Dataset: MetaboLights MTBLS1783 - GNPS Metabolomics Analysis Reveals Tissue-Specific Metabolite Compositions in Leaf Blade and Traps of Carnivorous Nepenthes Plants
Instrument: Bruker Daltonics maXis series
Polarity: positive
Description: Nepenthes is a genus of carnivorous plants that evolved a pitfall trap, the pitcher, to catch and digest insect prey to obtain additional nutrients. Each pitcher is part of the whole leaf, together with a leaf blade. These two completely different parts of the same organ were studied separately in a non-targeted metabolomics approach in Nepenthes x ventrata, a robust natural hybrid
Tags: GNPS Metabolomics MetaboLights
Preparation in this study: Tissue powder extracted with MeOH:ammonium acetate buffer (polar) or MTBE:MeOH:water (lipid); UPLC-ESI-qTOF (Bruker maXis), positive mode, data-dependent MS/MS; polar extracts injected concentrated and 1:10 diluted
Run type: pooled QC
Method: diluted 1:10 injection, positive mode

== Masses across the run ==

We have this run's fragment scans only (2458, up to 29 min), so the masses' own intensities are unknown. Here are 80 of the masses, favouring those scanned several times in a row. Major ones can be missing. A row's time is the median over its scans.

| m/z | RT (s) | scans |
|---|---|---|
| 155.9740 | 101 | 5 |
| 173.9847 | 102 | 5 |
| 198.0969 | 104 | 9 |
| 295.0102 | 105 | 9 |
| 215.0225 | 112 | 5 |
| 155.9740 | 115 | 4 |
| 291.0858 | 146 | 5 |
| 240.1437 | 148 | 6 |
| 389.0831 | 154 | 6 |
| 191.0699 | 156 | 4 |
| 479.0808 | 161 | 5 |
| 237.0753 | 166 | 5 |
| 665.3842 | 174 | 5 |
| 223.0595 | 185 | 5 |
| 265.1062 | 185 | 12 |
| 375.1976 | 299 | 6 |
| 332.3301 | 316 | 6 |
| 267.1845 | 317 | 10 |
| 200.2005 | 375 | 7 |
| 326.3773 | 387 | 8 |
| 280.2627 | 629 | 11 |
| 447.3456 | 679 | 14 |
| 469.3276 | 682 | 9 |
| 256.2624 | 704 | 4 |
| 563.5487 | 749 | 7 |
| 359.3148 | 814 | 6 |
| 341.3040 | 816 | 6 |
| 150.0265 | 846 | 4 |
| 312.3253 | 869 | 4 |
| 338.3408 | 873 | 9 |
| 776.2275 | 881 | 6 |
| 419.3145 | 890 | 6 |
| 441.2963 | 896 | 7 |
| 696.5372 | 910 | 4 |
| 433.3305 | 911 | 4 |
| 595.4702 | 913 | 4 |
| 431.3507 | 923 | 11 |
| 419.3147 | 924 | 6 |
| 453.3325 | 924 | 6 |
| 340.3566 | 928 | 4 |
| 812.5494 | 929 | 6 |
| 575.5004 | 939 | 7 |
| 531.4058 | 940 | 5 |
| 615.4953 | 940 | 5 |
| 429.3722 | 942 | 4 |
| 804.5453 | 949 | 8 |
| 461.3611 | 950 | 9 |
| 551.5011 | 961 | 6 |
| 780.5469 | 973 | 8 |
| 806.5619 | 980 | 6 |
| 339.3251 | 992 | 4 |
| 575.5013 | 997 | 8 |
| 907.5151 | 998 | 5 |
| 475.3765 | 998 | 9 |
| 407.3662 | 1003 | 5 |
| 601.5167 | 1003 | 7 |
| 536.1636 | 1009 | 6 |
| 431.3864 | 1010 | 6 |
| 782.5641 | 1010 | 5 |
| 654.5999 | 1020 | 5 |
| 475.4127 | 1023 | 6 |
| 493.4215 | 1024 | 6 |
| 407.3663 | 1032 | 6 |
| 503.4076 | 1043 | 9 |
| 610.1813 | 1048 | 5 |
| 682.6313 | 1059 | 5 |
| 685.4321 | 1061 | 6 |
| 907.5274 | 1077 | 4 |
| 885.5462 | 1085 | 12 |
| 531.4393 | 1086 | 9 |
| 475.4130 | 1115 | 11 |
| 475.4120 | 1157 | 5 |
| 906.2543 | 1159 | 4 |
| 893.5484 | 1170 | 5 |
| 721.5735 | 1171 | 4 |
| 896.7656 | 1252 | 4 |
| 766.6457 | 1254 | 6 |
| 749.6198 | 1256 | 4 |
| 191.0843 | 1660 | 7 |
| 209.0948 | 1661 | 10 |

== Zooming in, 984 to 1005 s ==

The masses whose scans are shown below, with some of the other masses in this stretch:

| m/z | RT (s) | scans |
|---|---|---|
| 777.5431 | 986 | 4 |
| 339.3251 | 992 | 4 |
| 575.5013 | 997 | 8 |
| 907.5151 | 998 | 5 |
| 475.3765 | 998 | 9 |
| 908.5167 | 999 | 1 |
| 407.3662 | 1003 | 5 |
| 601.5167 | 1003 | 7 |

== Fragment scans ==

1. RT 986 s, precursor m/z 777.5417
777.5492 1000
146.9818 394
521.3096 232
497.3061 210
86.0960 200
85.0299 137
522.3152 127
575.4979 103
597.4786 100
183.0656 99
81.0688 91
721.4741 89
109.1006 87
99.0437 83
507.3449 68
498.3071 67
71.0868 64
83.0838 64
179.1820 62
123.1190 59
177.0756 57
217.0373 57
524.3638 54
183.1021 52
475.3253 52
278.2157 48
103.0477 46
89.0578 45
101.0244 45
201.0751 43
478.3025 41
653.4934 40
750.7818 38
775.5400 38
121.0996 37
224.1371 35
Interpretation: Mass differences fit C6H12O6 to 597.4786. By mass alone: 109.1006 C8H13+, 86.0960 C5H12N+. Commonly read as 86.0960 (leucine or isoleucine immonium), though other structures fit. No confident formula. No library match.

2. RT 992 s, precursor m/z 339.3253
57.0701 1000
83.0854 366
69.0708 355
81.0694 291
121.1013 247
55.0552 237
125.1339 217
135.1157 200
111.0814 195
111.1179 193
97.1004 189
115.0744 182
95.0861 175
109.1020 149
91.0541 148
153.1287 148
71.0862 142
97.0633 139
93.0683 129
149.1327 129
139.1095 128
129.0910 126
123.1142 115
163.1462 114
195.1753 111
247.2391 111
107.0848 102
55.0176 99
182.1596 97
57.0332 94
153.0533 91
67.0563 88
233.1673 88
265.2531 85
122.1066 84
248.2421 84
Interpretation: C22H43O2+; most likely C22H44O3 as [M+H-H2O]+. No structure assigned. Class: Fatty Acyls.
Assigned peaks:
  55.0176 C3H3O+
  55.0552 C4H7+
  57.0332 C3H5O+
  57.0701 C4H9+
  69.0708 C5H9+
  71.0862 C5H11+
  81.0694 C6H9+
  83.0854 C6H11+
  91.0541 C7H7+
  95.0861 C7H11+
  97.1004 C7H13+
  107.0848 C8H11+
  109.1020 C8H13+
  115.0744 C6H11O2+
  121.1013 C9H13+
  129.0910 C7H13O2+
  135.1157 C10H15+
  149.1327 C11H17+
  195.1753 C13H23O+
  265.2531 C18H33O+ (C4H10O lost)

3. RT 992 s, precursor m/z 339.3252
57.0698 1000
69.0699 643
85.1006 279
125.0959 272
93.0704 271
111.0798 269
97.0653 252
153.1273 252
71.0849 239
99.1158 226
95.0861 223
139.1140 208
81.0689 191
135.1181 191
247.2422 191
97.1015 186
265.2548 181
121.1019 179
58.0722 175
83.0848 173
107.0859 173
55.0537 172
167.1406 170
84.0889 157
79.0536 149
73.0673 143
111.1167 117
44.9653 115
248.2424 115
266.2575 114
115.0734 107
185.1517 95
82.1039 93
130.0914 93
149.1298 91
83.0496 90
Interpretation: Ion formula C22H43O2+; adduct and structure open.
Assigned peaks:
  55.0537 C4H7+
  57.0698 C4H9+
  69.0699 C5H9+
  71.0849 C5H11+
  79.0536 C6H7+
  81.0689 C6H9+
  83.0496 C5H7O+
  83.0848 C6H11+
  85.1006 C6H13+
  93.0704 C7H9+
  95.0861 C7H11+
  97.0653 C6H9O+
  97.1015 C7H13+
  99.1158 C7H15+
  107.0859 C8H11+
  111.0798 C7H11O+
  111.1167 C8H15+
  121.1019 C9H13+
  125.0959 C8H13O+
  153.1273 C10H17O+
Chance of each structure for C22H42O2 [M+H]+:
  2-methylpropyl (Z)-octadec-9-enoate, CCCCCCCCC=CCCCCCCCC(=O)OCC(C)C (6%)
  none of these (94%)

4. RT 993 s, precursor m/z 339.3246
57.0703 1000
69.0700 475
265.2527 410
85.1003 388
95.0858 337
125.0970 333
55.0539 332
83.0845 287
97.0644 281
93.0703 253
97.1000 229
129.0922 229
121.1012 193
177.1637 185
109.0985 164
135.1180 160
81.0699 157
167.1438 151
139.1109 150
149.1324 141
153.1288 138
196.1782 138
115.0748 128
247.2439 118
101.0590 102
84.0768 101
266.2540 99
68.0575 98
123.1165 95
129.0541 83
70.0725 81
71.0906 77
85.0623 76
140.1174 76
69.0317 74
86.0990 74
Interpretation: C22H43O2+; most likely C22H42O2 as [M+H]+. No structure assigned.
Assigned peaks:
  55.0539 C4H7+
  57.0703 C4H9+
  69.0700 C5H9+
  81.0699 C6H9+
  83.0845 C6H11+
  85.1003 C6H13+
  93.0703 C7H9+
  95.0858 C7H11+
  97.0644 C6H9O+
  97.1000 C7H13+
  101.0590 C5H9O2+
  115.0748 C6H11O2+
  121.1012 C9H13+
  123.1165 C9H15+
  139.1109 C9H15O+
  149.1324 C11H17+
  167.1438 C11H19O+
  177.1637 C13H21+
  265.2527 C18H33O+ (C4H10O lost)

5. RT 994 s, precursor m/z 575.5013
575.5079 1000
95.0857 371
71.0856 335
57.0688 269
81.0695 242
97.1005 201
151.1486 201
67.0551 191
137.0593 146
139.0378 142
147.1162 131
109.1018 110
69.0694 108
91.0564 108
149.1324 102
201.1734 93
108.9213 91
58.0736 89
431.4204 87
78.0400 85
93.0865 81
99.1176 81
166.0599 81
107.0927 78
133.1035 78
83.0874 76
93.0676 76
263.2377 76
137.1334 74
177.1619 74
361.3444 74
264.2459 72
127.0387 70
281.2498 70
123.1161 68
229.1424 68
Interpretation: Ranked ion formulas (unconfirmed): C37H67O4+, score 0.81. Top candidate: [M+H]+ of C37H66O4. If C37H67O4+: assigned ions: 361.3444 C25H45O+, 263.2377 C18H31O+, 229.1424 C12H21O4+, 151.1486 C11H19+, 149.1324 C11H17+, 147.1162 C11H15+, 139.0378 C7H7O3+, 137.0593 C8H9O2+, 127.0387 C6H7O3+, 123.1161 C9H15+, 109.1018 C8H13+, 99.1176 C7H15+, 97.1005 C7H13+, 95.0857 C7H11+, 81.0695 C6H9+, 71.0856 C5H11+, 69.0694 C5H9+, 67.0551 C5H7+, 57.0688 C4H9+. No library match. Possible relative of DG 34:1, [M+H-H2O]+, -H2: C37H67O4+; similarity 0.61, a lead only.

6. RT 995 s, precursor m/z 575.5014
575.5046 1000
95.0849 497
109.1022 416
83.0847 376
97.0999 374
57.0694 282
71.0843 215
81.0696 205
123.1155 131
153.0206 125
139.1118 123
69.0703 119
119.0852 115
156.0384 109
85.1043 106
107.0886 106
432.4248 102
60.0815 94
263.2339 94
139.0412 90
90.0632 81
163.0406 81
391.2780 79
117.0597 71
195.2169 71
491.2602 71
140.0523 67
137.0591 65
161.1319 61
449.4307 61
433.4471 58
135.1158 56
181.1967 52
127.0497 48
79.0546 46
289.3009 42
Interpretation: Ion formula probably C37H67O4+. This scan alone may not settle the call.

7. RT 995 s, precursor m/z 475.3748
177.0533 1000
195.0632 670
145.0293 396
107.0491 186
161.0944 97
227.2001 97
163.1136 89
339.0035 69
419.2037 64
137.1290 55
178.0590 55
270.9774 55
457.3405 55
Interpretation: Ion formula probably C30H51O4+. This scan alone may not settle the call.
Assigned peaks:
  107.0491 C7H7O+
  177.0533 C10H9O3+
  227.2001 C14H27O2+
Chance of each structure for C30H50O4 [M+H]+:
  icosyl (E)-3-(4-hydroxy-3-methoxyphenyl)prop-2-enoate, CCCCCCCCCCCCCCCCCCCCOC(=O)C=Cc1ccc(O)c(OC)c1 (17%)
  none of these (83%)

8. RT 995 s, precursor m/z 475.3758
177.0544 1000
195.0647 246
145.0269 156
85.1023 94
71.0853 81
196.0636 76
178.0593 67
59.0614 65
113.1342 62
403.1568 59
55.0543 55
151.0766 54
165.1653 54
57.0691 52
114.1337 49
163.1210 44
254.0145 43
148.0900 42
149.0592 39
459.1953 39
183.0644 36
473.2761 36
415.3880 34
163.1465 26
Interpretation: Ion formula probably C30H51O4+. This scan alone may not settle the call.
Assigned peaks:
  55.0543 C4H7+
  57.0691 C4H9+
  71.0853 C5H11+
  177.0544 C10H9O3+
  195.0647 C10H11O4+
Chance of each structure for C30H50O4 [M+H]+:
  icosyl (E)-3-(4-hydroxy-3-methoxyphenyl)prop-2-enoate, CCCCCCCCCCCCCCCCCCCCOC(=O)C=Cc1ccc(O)c(OC)c1 (27%)
  none of these (73%)

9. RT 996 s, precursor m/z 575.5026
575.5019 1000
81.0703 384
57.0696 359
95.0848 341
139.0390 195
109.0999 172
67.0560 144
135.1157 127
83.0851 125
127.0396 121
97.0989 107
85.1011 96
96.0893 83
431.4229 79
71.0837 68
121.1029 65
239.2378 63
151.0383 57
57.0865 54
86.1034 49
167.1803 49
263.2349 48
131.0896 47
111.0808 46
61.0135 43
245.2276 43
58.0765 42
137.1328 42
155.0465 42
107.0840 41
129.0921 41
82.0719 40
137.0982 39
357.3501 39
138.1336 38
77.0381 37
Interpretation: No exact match. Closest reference: DG 34:1 ([M+H-H2O]+ 577.5190), shifted by -2.0157 (-H2). 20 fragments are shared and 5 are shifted. That gives C37H67O4+. The link is tentative.
Assigned peaks:
  57.0696 C4H9+
  77.0381 C6H5+
  81.0703 C6H9+
  83.0851 C6H11+
  85.1011 C6H13+
  95.0848 C7H11+
  111.0808 C7H11O+
  135.1157 C10H15+
  137.1328 C10H17+
  239.2378 C16H31O+
  245.2276 C18H29+
  263.2349 C18H31O+
  575.5019 C37H67O4+ (precursor)

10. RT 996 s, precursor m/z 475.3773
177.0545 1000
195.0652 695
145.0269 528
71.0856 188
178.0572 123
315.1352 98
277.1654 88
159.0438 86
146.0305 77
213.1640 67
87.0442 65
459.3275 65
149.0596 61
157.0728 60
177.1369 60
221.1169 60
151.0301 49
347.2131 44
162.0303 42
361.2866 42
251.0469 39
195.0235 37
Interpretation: [M+H]+ of C30H50O4; a weak lead is icosyl (E)-3-(4-hydroxy-3-methoxyphenyl)prop-2-enoate, CCCCCCCCCCCCCCCCCCCCOC(=O)C=Cc1ccc(O)c(OC)c1 or something close to it.
Assigned peaks:
  71.0856 C5H11+
  87.0442 C4H7O2+
  149.0596 C9H9O2+
  159.0438 C10H7O2+
  177.0545 C10H9O3+
  195.0652 C10H11O4+
  213.1640 C16H21+
  221.1169 C13H17O3+
  361.2866 C27H37+

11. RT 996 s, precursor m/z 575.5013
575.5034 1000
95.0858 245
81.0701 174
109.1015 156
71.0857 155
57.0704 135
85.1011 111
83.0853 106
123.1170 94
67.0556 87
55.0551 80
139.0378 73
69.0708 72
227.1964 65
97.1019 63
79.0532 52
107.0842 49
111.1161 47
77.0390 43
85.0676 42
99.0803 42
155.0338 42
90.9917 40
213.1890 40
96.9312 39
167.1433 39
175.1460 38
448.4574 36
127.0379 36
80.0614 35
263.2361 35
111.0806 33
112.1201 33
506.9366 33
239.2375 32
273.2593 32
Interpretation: C37H67O4+; most likely C37H68O5 as [M+H-H2O]+. No structure assigned.
Assigned peaks:
  55.0551 C4H7+
  57.0704 C4H9+
  69.0708 C5H9+
  71.0857 C5H11+
  77.0390 C6H5+
  79.0532 C6H7+
  81.0701 C6H9+
  83.0853 C6H11+
  85.1011 C6H13+
  95.0858 C7H11+
  97.1019 C7H13+
  99.0803 C6H11O+
  109.1015 C8H13+
  111.0806 C7H11O+
  111.1161 C8H15+
  123.1170 C9H15+
  127.0379 C6H7O3+
  139.0378 C7H7O3+
  155.0338 C7H7O4+
  167.1433 C11H19O+
  239.2375 C16H31O+
  263.2361 C18H31O+
  575.5034 C37H67O4+ (precursor)

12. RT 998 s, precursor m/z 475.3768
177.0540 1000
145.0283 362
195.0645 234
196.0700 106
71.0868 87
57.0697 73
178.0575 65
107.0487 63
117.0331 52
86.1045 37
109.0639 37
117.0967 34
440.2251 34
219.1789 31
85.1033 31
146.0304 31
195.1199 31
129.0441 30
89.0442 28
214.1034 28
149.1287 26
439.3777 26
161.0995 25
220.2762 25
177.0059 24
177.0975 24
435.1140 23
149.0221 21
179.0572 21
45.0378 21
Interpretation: [M+H]+ of C30H50O4; a weak lead is icosyl (E)-3-(4-hydroxy-3-methoxyphenyl)prop-2-enoate, CCCCCCCCCCCCCCCCCCCCOC(=O)C=Cc1ccc(O)c(OC)c1 or something close to it. Class: Cinnamic acids and derivatives.
Assigned peaks:
  57.0697 C4H9+
  107.0487 C7H7O+
  117.0331 C8H5O+
  145.0283 C9H5O2+
  177.0540 C10H9O3+
  195.0645 C10H11O4+

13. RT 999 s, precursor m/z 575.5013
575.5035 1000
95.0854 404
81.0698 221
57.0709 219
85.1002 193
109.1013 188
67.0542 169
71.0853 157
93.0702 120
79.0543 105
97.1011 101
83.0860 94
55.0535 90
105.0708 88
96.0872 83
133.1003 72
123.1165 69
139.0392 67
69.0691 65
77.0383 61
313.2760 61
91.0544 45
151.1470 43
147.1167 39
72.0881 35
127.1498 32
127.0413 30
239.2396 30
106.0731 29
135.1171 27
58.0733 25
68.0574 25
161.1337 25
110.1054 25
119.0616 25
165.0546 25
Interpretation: C37H67O4+; most likely C37H68O5 as [M+H-H2O]+. No structure assigned.
Assigned peaks:
  55.0535 C4H7+
  67.0542 C5H7+
  69.0691 C5H9+
  71.0853 C5H11+
  77.0383 C6H5+
  79.0543 C6H7+
  81.0698 C6H9+
  83.0860 C6H11+
  85.1002 C6H13+
  91.0544 C7H7+
  93.0702 C7H9+
  95.0854 C7H11+
  97.1011 C7H13+
  109.1013 C8H13+
  123.1165 C9H15+
  133.1003 C10H13+
  135.1171 C10H15+
  139.0392 C7H7O3+
  147.1167 C11H15+
  151.1470 C11H19+
  165.0546 C9H9O3+
  575.5035 C37H67O4+ (precursor)

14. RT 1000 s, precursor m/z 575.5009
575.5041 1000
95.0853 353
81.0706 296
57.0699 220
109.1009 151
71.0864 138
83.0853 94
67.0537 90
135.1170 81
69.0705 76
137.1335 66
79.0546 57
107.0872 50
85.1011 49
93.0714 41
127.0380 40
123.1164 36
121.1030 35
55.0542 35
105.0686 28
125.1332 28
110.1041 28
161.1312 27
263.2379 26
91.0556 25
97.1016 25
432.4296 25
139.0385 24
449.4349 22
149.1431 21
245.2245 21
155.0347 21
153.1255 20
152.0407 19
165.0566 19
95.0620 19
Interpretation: C37H67O4+; most likely C37H68O5 as [M+H-H2O]+. No structure assigned.
Assigned peaks:
  55.0542 C4H7+
  57.0699 C4H9+
  67.0537 C5H7+
  69.0705 C5H9+
  71.0864 C5H11+
  79.0546 C6H7+
  81.0706 C6H9+
  83.0853 C6H11+
  85.1011 C6H13+
  95.0853 C7H11+
  97.1016 C7H13+
  109.1009 C8H13+
  123.1164 C9H15+
  125.1332 C9H17+
  127.0380 C6H7O3+
  135.1170 C10H15+
  139.0385 C7H7O3+
  161.1312 C12H17+
  245.2245 C18H29+
  263.2379 C18H31O+
  449.4349 C30H57O2+
  575.5041 C37H67O4+ (precursor)

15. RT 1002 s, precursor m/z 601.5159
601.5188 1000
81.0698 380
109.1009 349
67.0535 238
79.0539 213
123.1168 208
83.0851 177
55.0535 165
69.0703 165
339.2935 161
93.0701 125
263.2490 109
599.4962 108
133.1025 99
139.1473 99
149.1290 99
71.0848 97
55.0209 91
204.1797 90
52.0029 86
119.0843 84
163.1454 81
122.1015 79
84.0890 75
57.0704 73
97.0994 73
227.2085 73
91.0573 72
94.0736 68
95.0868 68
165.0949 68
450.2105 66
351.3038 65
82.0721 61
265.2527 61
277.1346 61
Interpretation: Ion formula probably C39H69O4+. This scan alone may not settle the call.
Assigned peaks:
  55.0535 C4H7+
  57.0704 C4H9+
  67.0535 C5H7+
  69.0703 C5H9+
  71.0848 C5H11+
  79.0539 C6H7+
  81.0698 C6H9+
  83.0851 C6H11+
  93.0701 C7H9+
  109.1009 C8H13+
  123.1168 C9H15+
  139.1473 C10H19+
  265.2527 C18H33O+
  601.5188 C39H69O4+ (precursor)

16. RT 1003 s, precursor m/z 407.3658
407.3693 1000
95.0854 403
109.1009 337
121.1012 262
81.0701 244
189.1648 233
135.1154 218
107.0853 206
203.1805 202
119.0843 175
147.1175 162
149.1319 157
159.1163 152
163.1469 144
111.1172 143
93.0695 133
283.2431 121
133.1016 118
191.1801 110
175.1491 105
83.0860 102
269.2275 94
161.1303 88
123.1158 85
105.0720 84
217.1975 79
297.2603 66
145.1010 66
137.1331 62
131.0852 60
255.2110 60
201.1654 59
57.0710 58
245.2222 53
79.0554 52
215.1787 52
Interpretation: Ion formula C30H47+; adduct and structure open.
Assigned peaks:
  81.0701 C6H9+
  83.0860 C6H11+
  93.0695 C7H9+
  95.0854 C7H11+
  107.0853 C8H11+
  109.1009 C8H13+
  111.1172 C8H15+
  121.1012 C9H13+
  123.1158 C9H15+
  131.0852 C10H11+
  133.1016 C10H13+
  137.1331 C10H17+
  145.1010 C11H13+
  147.1175 C11H15+
  149.1319 C11H17+
  159.1163 C12H15+
  163.1469 C12H19+
  191.1801 C14H23+
  203.1805 C15H23+
  215.1787 C16H23+
  255.2110 C19H27+
  269.2275 C20H29+
  283.2431 C21H31+
  407.3693 C30H47+ (precursor)

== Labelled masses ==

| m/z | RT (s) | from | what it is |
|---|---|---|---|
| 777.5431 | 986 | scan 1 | unknown |
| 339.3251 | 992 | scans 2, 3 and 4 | probably C22H44O3 [M+H-H2O]+ |
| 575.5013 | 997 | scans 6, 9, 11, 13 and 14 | probably C37H68O5 [M+H-H2O]+ |
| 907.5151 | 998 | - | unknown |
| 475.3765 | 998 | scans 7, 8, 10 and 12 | tentatively icosyl (E)-3-(4-hydroxy-3-methoxyphenyl)prop-2-enoate or an isomer, C30H50O4 [M+H]+ |
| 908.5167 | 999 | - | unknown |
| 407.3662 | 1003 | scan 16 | C30H47+ |
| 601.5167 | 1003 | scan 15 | tentatively C39H69O4+ |